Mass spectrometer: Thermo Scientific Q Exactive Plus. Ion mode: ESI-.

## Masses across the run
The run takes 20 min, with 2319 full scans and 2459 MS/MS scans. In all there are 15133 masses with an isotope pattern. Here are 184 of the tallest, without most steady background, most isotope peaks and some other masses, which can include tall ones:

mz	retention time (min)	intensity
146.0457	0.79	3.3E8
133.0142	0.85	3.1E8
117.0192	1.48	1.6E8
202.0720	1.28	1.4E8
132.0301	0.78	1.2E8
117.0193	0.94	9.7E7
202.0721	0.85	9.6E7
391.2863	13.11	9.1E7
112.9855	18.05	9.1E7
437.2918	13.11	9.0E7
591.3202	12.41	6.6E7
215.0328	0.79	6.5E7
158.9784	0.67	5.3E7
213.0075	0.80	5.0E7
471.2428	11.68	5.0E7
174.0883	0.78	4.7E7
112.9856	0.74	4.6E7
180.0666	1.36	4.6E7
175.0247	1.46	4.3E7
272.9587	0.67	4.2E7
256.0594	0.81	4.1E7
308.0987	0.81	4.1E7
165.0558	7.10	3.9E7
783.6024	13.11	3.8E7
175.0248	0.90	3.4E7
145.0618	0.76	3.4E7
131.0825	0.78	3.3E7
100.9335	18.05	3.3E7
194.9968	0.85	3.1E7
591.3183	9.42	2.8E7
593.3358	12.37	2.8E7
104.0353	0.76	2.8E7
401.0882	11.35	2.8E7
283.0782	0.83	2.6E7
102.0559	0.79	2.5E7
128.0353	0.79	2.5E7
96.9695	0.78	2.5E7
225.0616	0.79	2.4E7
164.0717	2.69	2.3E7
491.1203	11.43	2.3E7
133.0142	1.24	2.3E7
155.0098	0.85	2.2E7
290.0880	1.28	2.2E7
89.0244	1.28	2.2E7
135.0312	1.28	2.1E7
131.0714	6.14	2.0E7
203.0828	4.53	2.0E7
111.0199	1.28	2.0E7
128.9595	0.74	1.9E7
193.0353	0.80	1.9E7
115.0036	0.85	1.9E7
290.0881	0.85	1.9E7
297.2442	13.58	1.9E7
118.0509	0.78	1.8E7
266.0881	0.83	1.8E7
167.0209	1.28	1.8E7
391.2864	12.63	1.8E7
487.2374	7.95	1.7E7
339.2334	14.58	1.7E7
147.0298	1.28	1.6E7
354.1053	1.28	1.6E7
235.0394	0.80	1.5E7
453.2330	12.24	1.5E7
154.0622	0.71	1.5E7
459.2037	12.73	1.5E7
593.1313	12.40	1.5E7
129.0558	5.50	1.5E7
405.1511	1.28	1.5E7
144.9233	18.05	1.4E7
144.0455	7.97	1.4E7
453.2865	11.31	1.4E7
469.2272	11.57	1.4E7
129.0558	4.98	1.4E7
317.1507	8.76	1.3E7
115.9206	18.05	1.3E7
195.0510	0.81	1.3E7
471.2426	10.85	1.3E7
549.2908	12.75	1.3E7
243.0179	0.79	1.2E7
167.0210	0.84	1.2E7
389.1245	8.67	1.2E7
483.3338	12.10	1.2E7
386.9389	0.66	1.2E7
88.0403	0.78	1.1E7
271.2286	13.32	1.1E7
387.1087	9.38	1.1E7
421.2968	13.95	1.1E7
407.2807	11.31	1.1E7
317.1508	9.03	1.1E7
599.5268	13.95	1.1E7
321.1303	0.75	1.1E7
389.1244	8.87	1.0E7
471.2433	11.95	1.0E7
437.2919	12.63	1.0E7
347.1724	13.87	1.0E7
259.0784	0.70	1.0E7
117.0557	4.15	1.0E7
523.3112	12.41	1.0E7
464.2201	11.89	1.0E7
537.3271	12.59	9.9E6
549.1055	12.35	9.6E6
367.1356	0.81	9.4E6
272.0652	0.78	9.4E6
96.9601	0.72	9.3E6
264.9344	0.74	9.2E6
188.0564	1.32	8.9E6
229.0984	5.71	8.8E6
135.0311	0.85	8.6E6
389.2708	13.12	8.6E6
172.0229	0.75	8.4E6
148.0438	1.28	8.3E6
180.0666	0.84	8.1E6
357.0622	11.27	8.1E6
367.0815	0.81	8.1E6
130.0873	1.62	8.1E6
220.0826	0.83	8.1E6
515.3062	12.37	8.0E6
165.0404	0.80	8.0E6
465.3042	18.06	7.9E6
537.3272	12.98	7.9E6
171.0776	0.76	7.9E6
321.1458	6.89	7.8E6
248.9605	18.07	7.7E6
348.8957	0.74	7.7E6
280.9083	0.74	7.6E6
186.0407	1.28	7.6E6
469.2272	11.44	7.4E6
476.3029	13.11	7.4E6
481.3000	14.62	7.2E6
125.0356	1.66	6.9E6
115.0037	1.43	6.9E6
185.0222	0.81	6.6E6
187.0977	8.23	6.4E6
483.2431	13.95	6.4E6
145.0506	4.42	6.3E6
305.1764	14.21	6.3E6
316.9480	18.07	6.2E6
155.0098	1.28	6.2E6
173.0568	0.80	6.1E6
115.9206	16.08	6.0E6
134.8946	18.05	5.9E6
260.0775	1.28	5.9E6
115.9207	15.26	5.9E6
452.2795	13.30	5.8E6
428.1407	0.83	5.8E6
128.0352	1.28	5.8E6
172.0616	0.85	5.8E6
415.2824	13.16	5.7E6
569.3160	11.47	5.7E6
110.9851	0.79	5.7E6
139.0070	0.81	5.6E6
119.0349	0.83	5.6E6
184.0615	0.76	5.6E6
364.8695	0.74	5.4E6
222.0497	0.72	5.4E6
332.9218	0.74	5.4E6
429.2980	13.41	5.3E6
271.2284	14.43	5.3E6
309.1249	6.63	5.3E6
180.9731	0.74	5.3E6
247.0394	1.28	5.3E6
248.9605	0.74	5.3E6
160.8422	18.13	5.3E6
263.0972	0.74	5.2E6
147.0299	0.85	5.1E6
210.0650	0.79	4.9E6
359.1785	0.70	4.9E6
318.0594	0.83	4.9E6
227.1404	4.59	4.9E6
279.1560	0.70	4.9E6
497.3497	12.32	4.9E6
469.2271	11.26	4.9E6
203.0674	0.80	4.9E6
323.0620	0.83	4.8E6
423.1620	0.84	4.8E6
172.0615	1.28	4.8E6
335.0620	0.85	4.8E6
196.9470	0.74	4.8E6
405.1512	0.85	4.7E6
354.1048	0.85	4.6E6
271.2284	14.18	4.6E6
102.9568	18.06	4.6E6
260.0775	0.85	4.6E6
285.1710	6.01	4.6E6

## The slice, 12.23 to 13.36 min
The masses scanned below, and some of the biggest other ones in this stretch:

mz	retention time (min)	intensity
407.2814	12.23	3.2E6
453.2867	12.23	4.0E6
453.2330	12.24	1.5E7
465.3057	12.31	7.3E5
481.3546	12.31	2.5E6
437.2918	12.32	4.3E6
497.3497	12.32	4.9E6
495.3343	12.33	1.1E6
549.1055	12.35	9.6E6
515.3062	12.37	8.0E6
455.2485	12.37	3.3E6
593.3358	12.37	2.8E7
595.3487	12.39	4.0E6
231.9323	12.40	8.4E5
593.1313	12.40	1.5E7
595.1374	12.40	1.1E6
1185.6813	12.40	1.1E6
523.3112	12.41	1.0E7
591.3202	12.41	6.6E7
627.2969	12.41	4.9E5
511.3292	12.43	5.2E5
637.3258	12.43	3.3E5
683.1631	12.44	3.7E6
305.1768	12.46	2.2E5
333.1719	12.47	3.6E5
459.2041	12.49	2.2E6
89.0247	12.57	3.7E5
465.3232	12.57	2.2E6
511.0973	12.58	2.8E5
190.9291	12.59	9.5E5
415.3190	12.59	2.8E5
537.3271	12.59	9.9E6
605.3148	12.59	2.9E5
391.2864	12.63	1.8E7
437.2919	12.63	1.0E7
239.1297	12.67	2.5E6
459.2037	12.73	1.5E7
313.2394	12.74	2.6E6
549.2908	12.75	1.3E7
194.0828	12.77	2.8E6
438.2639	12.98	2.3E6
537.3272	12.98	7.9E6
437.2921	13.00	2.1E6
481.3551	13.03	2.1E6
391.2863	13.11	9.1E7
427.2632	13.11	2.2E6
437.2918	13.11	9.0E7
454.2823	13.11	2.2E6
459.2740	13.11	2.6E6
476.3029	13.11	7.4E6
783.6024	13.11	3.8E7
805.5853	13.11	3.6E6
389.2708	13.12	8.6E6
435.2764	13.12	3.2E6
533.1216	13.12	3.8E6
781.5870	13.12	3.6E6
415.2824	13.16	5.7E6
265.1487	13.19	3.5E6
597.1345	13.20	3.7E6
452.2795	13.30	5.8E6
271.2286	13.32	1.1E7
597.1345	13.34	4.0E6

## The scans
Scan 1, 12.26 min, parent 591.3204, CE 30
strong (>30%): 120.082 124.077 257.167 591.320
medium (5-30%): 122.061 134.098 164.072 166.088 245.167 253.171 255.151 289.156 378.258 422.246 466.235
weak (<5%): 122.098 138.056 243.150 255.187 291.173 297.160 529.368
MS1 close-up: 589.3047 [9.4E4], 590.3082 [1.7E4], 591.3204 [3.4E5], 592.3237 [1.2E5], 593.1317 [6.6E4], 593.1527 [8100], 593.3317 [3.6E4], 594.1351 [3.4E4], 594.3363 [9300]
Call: C33H43N4O6-; most likely C33H44N4O6 as [M-H]-. No structure assigned.
Candidates for C33H44N4O6 [M-H]-, with the chance of each: Urobilinogen, CCC1=C(C)C(Cc2[nH]c(Cc3[nH]c(CC4NC(=O)C(C)=C4CC)c(C)c3CCC(=O)O)c(CCC(=O)O)c2C)NC1=O: 43% | CCC1=C(C)C(Cc2[nH]c(Cc3[nH]c(CC4NC(=O)C(CC)=C4C)c(C)c3CCC(=O)O)c(CCC(=O)O)c2C)NC1=O: 6% | none of these: 51%
Peaks: 120.082: C8H10N- | 122.061: C7H8NO- | 122.098: C8H12N- | 124.077: C7H10NO- | 134.098: C9H12N- | 138.056: C7H8NO2- | 164.072: C9H10NO2- | 166.088: C9H12NO2- | 243.150: C15H19N2O- | 253.171: C17H21N2- | 255.151: C16H19N2O- | 255.187: C17H23N2- | 257.167: C16H21N2O- | 289.156: C16H21N2O3- | 297.160: C18H21N2O2- | 378.258: C26H34O2-• | 466.235: C26H32N3O5- | 591.320: precursor

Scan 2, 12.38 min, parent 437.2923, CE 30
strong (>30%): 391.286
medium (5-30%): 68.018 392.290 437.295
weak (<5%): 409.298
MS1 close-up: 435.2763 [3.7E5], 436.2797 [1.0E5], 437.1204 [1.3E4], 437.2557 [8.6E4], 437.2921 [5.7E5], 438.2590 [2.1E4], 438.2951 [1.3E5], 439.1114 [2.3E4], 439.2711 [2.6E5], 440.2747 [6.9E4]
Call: Composition C25H41O6-; not identified further.
Peaks: 391.286: C24H39O4- | 437.295: precursor

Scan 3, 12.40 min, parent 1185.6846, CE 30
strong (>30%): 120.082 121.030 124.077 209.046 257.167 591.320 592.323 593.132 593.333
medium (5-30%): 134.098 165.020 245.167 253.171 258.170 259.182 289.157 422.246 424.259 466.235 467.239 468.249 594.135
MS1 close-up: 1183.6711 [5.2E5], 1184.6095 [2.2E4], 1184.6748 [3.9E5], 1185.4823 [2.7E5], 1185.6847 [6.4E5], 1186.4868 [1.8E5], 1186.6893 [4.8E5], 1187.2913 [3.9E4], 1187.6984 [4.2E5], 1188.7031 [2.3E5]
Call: No formula scored well. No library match.

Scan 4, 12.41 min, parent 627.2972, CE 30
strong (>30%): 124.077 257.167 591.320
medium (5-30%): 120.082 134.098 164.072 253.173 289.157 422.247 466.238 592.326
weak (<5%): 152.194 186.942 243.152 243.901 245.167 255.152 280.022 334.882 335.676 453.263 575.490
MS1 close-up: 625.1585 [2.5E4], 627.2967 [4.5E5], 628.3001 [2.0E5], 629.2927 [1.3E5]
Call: Comes out with scan 1, and together they fit one molecule, C33H44N4O6, as [M-H]- there and [M+Cl]- here. The ion is then C33H44ClN4O6-.
Candidates for C33H44N4O6 [M+Cl]-, with the chance of each: CCC1=C(C)C(Cc2[nH]c(Cc3[nH]c(C=C4NC(=O)C(C)C4CC)c(C)c3CCC(=O)O)c(CCC(=O)O)c2C)NC1=O: 24% | CCC1=C(C)C(Cc2[nH]c(Cc3[nH]c(CC4NC(=O)C(CC)=C4C)c(C)c3CCC(=O)O)c(CCC(=O)O)c2C)NC1=O: 4% | none of these: 72%
Peaks: 120.082: C8H10N- | 124.077: C7H10NO- | 134.098: C9H12N- | 164.072: C9H10NO2- | 243.152: C14H24ClO- | 253.173: C16H26Cl- | 255.152: C15H24ClO- | 257.167: C15H26ClO- | 289.157: C15H26ClO3- | 591.320: C33H43N4O6- | 592.326: C33H44N4O6-•

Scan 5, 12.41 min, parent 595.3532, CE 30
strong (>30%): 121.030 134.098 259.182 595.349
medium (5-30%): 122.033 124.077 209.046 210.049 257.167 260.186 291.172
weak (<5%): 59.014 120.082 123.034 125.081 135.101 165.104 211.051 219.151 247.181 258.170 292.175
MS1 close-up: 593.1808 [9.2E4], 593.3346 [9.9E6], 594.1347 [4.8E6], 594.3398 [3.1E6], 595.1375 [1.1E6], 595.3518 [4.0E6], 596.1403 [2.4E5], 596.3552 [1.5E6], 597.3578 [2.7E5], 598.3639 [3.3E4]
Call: [M-H]- of C33H48N4O6, probably Stercobilinogen, CCC1C(=O)NC(Cc2[nH]c(Cc3[nH]c(CC4NC(=O)C(C)C4CC)c(C)c3CCC(=O)O)c(CCC(=O)O)c2C)C1C.
Candidates for C33H48N4O6 [M-H]-, with the chance of each: Stercobilinogen, CCC1C(=O)NC(Cc2[nH]c(Cc3[nH]c(CC4NC(=O)C(C)C4CC)c(C)c3CCC(=O)O)c(CCC(=O)O)c2C)C1C: 71% | none of these: 29%
Peaks: 59.014: C2H3O2- acetate or sugar cross-ring ion | 120.082: C8H10N- | 121.030: C7H5O2- | 124.077: C7H10NO- | 134.098: C9H12N- | 211.051: C12H7N2O2- | 219.151: C13H19N2O- | 257.167: C16H21N2O- | 258.170: C13H24NO4- | 259.182: C16H23N2O- | 291.172: C16H23N2O3- | 595.349: precursor

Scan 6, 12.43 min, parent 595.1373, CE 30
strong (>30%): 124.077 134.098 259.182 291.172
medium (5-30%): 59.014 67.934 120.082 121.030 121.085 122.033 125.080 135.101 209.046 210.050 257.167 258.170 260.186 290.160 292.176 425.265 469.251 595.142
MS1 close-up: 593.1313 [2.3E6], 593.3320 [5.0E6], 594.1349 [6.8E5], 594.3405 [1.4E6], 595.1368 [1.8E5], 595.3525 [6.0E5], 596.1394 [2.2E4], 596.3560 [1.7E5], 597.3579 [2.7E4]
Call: Tentative composition C30H25O13-. What was isolated is the M+2 isotope of that ion. The spectrum may be mixed.

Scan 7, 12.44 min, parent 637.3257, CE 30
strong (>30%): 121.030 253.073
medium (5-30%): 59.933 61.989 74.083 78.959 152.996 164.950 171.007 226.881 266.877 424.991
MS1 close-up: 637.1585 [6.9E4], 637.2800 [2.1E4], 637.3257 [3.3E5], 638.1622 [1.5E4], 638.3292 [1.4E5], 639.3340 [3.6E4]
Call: Elutes with scan 1, and together they fit one molecule, C33H44N4O6, as [M-H]- there and [M+HCOO]- here. So this ion is probably C34H45N4O8-.
Peaks: 121.030: C7H5O2- | 253.073: C13H9N4O2-

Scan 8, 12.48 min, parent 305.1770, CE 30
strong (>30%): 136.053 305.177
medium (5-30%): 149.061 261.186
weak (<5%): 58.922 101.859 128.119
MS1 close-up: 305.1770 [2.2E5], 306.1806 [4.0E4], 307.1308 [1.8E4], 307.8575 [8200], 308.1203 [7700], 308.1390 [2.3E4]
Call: [M-H]- of C18H26O4; best candidate, uncertain: 5'-Carboxy-gamma-chromanol, Cc1c(O)cc2c(c1C)OC(C)(CCCC(C)C(=O)O)CC2.
Candidates for C18H26O4 [M-H]-, with the chance of each: 5'-Carboxy-gamma-chromanol, Cc1c(O)cc2c(c1C)OC(C)(CCCC(C)C(=O)O)CC2: 66% | none of these: 34%
Peaks: 136.053: C8H8O2-• | 149.061: C9H9O2- | 261.186: C17H25O2- | 305.177: precursor

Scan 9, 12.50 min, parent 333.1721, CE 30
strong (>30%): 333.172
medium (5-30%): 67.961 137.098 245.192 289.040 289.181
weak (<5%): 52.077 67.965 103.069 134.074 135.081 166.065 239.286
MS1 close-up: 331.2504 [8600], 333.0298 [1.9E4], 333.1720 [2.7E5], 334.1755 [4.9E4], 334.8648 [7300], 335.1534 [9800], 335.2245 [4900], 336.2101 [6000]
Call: Mass differences fit CO2 to 289.181. No formula scored well. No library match.

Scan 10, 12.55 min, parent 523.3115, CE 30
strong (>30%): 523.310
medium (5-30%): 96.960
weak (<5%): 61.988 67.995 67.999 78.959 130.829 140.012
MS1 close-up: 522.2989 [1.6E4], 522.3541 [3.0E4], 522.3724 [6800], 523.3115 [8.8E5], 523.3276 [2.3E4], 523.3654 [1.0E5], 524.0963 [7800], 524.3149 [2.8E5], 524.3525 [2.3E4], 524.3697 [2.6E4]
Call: Tentative composition C29H47O6S-. A better scan would help confirm this.
Peaks: 96.960: HO4S- | 523.310: precursor

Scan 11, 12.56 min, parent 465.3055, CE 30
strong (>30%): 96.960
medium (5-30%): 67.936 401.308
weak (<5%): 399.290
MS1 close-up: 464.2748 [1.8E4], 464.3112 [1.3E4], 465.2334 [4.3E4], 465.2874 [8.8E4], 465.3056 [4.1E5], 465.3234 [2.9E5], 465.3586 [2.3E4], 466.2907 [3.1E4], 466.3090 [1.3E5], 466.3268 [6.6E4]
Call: [M-H]- of C27H46O4S; a weak lead is cholesterol sulfate, CC(C)CCCC(C)C1CCC2C3CC=C4CC(OS(=O)(=O)O)CCC4(C)C3CCC12C or something close to it. Class: Steroids and steroid derivatives. The spectrum may be mixed.
Candidates for C27H46O4S [M-H]-, with the chance of each: cholesterol sulfate, CC(C)CCCC(C)C1CCC2C3CC=C4CC(OS(=O)(=O)O)CCC4(C)C3CCC12C: 30% | CC(CCC(C)(C)C)C1CCC2C3CC=C4CC(OS(=O)(=O)O)CCC4(C)C3CCC12C: 4% | none of these: 66%
Peaks: 96.960: HO4S-

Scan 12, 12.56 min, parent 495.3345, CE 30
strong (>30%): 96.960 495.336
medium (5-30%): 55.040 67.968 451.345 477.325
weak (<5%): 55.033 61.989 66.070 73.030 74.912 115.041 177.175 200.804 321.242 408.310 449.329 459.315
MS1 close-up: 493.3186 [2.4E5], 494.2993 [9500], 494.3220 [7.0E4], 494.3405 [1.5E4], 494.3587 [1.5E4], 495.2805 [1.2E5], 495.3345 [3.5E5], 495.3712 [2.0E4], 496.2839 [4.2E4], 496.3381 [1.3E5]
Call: Mass differences fit CO2 to 451.345, CH2O2 to 449.329. No formula scored well. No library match.

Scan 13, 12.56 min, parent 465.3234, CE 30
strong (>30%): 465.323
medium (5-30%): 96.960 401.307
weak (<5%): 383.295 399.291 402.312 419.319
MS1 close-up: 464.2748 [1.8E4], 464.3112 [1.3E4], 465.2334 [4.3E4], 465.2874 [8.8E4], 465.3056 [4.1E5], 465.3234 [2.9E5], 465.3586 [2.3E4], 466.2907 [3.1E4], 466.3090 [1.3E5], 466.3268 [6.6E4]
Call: Tentative composition C27H45O6-. The spectrum may be mixed.

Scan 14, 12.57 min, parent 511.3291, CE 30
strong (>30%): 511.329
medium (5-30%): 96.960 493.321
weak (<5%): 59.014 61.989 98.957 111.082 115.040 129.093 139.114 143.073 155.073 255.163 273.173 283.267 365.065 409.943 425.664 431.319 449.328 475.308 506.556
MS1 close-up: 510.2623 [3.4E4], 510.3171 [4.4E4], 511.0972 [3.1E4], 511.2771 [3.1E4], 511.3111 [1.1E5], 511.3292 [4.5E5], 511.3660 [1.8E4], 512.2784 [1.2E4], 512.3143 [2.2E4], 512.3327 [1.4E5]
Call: Tentative composition C28H47O8-. A better scan would help confirm this.

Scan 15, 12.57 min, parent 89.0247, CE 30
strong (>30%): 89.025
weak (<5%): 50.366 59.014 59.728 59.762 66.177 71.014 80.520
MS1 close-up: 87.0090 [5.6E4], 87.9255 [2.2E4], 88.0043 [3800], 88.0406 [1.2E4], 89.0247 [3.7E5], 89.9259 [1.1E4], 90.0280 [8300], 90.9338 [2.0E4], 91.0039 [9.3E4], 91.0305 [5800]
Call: [M-H]- of C3H6O3; a weak lead is Glyceraldehyde, O=CC(O)CO or something close to it.

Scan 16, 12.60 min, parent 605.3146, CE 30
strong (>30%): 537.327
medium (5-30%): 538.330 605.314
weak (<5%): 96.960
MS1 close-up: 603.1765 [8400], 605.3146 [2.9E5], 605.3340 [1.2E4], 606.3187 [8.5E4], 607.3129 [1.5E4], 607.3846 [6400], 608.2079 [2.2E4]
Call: Tentative formulas, best first: C27H50N4O7PS-, score 0.56. The first would be C27H51N4O7PS as [M-H]-. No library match.

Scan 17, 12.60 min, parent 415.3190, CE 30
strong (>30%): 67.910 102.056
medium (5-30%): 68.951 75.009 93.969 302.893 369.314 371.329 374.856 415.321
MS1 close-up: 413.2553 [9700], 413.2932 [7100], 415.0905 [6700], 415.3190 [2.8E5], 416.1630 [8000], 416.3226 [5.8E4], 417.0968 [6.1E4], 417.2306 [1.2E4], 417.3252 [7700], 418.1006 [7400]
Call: Mass differences fit CO2 to 371.329, CH2O2 to 369.314. No formula scored well. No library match.

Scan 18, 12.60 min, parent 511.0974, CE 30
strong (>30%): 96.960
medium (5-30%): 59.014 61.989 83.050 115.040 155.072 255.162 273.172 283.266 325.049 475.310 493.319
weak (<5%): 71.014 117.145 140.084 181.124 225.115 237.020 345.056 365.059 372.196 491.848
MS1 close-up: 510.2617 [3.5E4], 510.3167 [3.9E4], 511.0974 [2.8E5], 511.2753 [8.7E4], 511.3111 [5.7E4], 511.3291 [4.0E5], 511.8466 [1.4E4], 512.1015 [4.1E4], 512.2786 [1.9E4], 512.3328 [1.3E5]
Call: No formula scored well. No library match. The spectrum may be mixed.

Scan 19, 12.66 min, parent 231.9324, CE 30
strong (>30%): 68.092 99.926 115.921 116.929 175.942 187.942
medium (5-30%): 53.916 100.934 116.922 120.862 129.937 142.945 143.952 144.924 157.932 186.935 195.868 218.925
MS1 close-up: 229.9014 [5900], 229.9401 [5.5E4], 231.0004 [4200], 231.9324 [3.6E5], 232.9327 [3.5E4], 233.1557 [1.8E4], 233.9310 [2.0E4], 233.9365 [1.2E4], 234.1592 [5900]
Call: Reads as inorganic or metal-containing ion.

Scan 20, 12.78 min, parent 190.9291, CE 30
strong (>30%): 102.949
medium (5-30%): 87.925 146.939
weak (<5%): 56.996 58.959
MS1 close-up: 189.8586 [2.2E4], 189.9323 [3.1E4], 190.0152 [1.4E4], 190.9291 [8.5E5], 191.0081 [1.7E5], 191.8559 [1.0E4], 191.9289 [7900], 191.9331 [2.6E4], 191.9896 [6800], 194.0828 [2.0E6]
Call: Reads as inorganic or metal-containing ion.

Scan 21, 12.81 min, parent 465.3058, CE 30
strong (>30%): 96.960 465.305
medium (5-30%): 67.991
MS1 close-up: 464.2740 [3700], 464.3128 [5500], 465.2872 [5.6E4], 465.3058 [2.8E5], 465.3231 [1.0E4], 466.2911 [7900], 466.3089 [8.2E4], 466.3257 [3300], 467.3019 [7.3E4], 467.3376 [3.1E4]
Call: [M-H]- of C27H46O4S; best candidate, uncertain: cholesterol sulfate, CC(C)CCCC(C)C1CCC2C3CC=C4CC(OS(=O)(=O)O)CCC4(C)C3CCC12C.
Candidates for C27H46O4S [M-H]-, with the chance of each: cholesterol sulfate, CC(C)CCCC(C)C1CCC2C3CC=C4CC(OS(=O)(=O)O)CCC4(C)C3CCC12C: 53% | 5a-cholest-7-en-3b-ol sulfate, CC(C)CCCC(C)C1CCC2C3=CCC4CC(OS(=O)(=O)O)CCC4(C)C3CCC21C: 4% | none of these: 43%
Peaks: 96.960: HO4S- | 465.305: precursor

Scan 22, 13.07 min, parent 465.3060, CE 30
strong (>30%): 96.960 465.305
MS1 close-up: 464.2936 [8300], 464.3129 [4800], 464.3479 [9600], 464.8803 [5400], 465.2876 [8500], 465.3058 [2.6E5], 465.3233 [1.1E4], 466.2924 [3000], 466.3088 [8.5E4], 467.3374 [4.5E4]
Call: [M-H]- of C27H46O4S; best candidate, uncertain: cholesterol sulfate, CC(C)CCCC(C)C1CCC2C3CC=C4CC(OS(=O)(=O)O)CCC4(C)C3CCC12C.
Candidates for C27H46O4S [M-H]-, with the chance of each: cholesterol sulfate, CC(C)CCCC(C)C1CCC2C3CC=C4CC(OS(=O)(=O)O)CCC4(C)C3CCC12C: 61% | none of these: 39%
Peaks: 96.960: HO4S- | 465.305: precursor

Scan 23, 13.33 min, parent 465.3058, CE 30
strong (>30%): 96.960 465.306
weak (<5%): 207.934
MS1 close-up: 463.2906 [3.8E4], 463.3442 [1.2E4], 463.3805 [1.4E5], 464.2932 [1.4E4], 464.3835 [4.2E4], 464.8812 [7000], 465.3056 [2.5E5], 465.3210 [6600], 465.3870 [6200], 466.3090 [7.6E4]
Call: [M-H]- of C27H46O4S; a weak lead is cholesterol sulfate, CC(C)CCCC(C)C1CCC2C3CC=C4CC(OS(=O)(=O)O)CCC4(C)C3CCC12C or something close to it. Class: Steroids and steroid derivatives.
Candidates for C27H46O4S [M-H]-, with the chance of each: cholesterol sulfate, CC(C)CCCC(C)C1CCC2C3CC=C4CC(OS(=O)(=O)O)CCC4(C)C3CCC12C: 48% | CC(CCC(C)(C)C)C1CCC2C3CC=C4CC(OS(=O)(=O)O)CCC4(C)C3CCC12C: 5% | 5a-cholest-7-en-3b-ol sulfate, CC(C)CCCC(C)C1CCC2C3=CCC4CC(OS(=O)(=O)O)CCC4(C)C3CCC21C: 4% | CC(C)CCCC(C)C1CC2C3CC=C4CC(OS(=O)(=O)O)CCC4(C)C3CCC2(C)C1: 4% | none of these: 39%
Peaks: 96.960: HO4S- | 465.306: precursor

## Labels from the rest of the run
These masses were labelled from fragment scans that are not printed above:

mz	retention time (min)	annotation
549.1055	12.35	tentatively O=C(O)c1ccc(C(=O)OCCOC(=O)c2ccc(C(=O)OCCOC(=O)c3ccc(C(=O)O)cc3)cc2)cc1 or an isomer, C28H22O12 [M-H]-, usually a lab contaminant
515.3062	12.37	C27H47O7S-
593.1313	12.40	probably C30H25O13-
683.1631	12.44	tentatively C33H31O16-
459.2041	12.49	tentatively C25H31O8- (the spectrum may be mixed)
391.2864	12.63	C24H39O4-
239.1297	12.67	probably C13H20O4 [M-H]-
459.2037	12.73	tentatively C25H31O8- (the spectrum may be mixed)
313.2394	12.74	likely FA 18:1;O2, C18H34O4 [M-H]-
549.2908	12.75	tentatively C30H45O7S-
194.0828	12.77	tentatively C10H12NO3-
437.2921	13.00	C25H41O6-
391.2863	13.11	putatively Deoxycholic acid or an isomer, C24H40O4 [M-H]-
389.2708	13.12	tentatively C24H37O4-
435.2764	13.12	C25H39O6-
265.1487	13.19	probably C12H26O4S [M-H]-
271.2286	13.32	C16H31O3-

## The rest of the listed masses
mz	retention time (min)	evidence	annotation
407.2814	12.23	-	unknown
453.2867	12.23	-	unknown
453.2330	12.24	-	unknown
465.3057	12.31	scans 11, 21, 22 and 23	tentatively cholesterol sulfate or an isomer, C27H46O4S [M-H]- (the spectrum may be mixed)
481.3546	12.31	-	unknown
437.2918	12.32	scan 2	C25H41O6-
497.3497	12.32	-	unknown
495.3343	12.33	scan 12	unknown
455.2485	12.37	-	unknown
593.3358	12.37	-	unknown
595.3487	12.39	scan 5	likely Stercobilinogen, C33H48N4O6 [M-H]-
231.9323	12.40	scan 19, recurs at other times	probably an inorganic or metal-containing ion (perhaps background, or a peak's tail)
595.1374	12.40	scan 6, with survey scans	probably an isotope peak of 593.1313
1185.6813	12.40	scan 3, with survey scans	probably an isotope peak of 1183.6710
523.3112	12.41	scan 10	tentatively C29H47O6S-
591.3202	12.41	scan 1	probably C33H44N4O6 [M-H]-
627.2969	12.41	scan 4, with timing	probably [M+Cl]- of the molecule that gives 591.3202 (C33H44N4O6)
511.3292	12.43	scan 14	tentatively C28H47O8-
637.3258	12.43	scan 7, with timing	probably [M+HCOO]- of the molecule that gives 591.3202 (C33H44N4O6)
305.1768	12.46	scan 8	tentatively 5'-Carboxy-gamma-chromanol, C18H26O4 [M-H]-
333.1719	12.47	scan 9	unknown
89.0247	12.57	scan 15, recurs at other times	tentatively Glyceraldehyde or an isomer, C3H6O3 [M-H]- (perhaps background, or a peak's tail)
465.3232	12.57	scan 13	tentatively C27H45O6- (the spectrum may be mixed)
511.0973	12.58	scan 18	unknown
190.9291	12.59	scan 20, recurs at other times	probably an inorganic or metal-containing ion (perhaps background, or a peak's tail)
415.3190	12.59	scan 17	unknown
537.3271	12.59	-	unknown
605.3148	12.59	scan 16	unknown
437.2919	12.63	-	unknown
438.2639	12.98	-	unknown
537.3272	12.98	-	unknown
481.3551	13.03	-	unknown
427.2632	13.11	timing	probably [M+Cl]- of the molecule that gives 391.2863 (putatively Deoxycholic acid or an isomer)
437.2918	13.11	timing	probably [M+HCOO]- of the molecule that gives 391.2863 (putatively Deoxycholic acid or an isomer)
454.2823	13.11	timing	probably [M+NO3]- of the molecule that gives 391.2863 (putatively Deoxycholic acid or an isomer)
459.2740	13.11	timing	probably [M-H+HCOONa]- of the molecule that gives 391.2863 (putatively Deoxycholic acid or an isomer)
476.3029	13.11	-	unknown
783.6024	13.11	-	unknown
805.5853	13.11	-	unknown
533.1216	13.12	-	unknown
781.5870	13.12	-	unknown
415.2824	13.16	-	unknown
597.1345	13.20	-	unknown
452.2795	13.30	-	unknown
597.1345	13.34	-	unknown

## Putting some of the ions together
- At 12.41 min, 3 masses probably come from one molecule, C33H44N4O6: 591.3202 [M-H]-, 637.3258 [M+HCOO]- and 627.2969 [M+Cl]-.
- At 13.11 min, 5 masses probably come from one molecule, putatively Deoxycholic acid or an isomer (C24H40O4): 391.2863 [M-H]-, 437.2918 [M+HCOO]-, 427.2632 [M+Cl]-, 454.2823 [M+NO3]- and 459.2740 [M-H+HCOONa]-.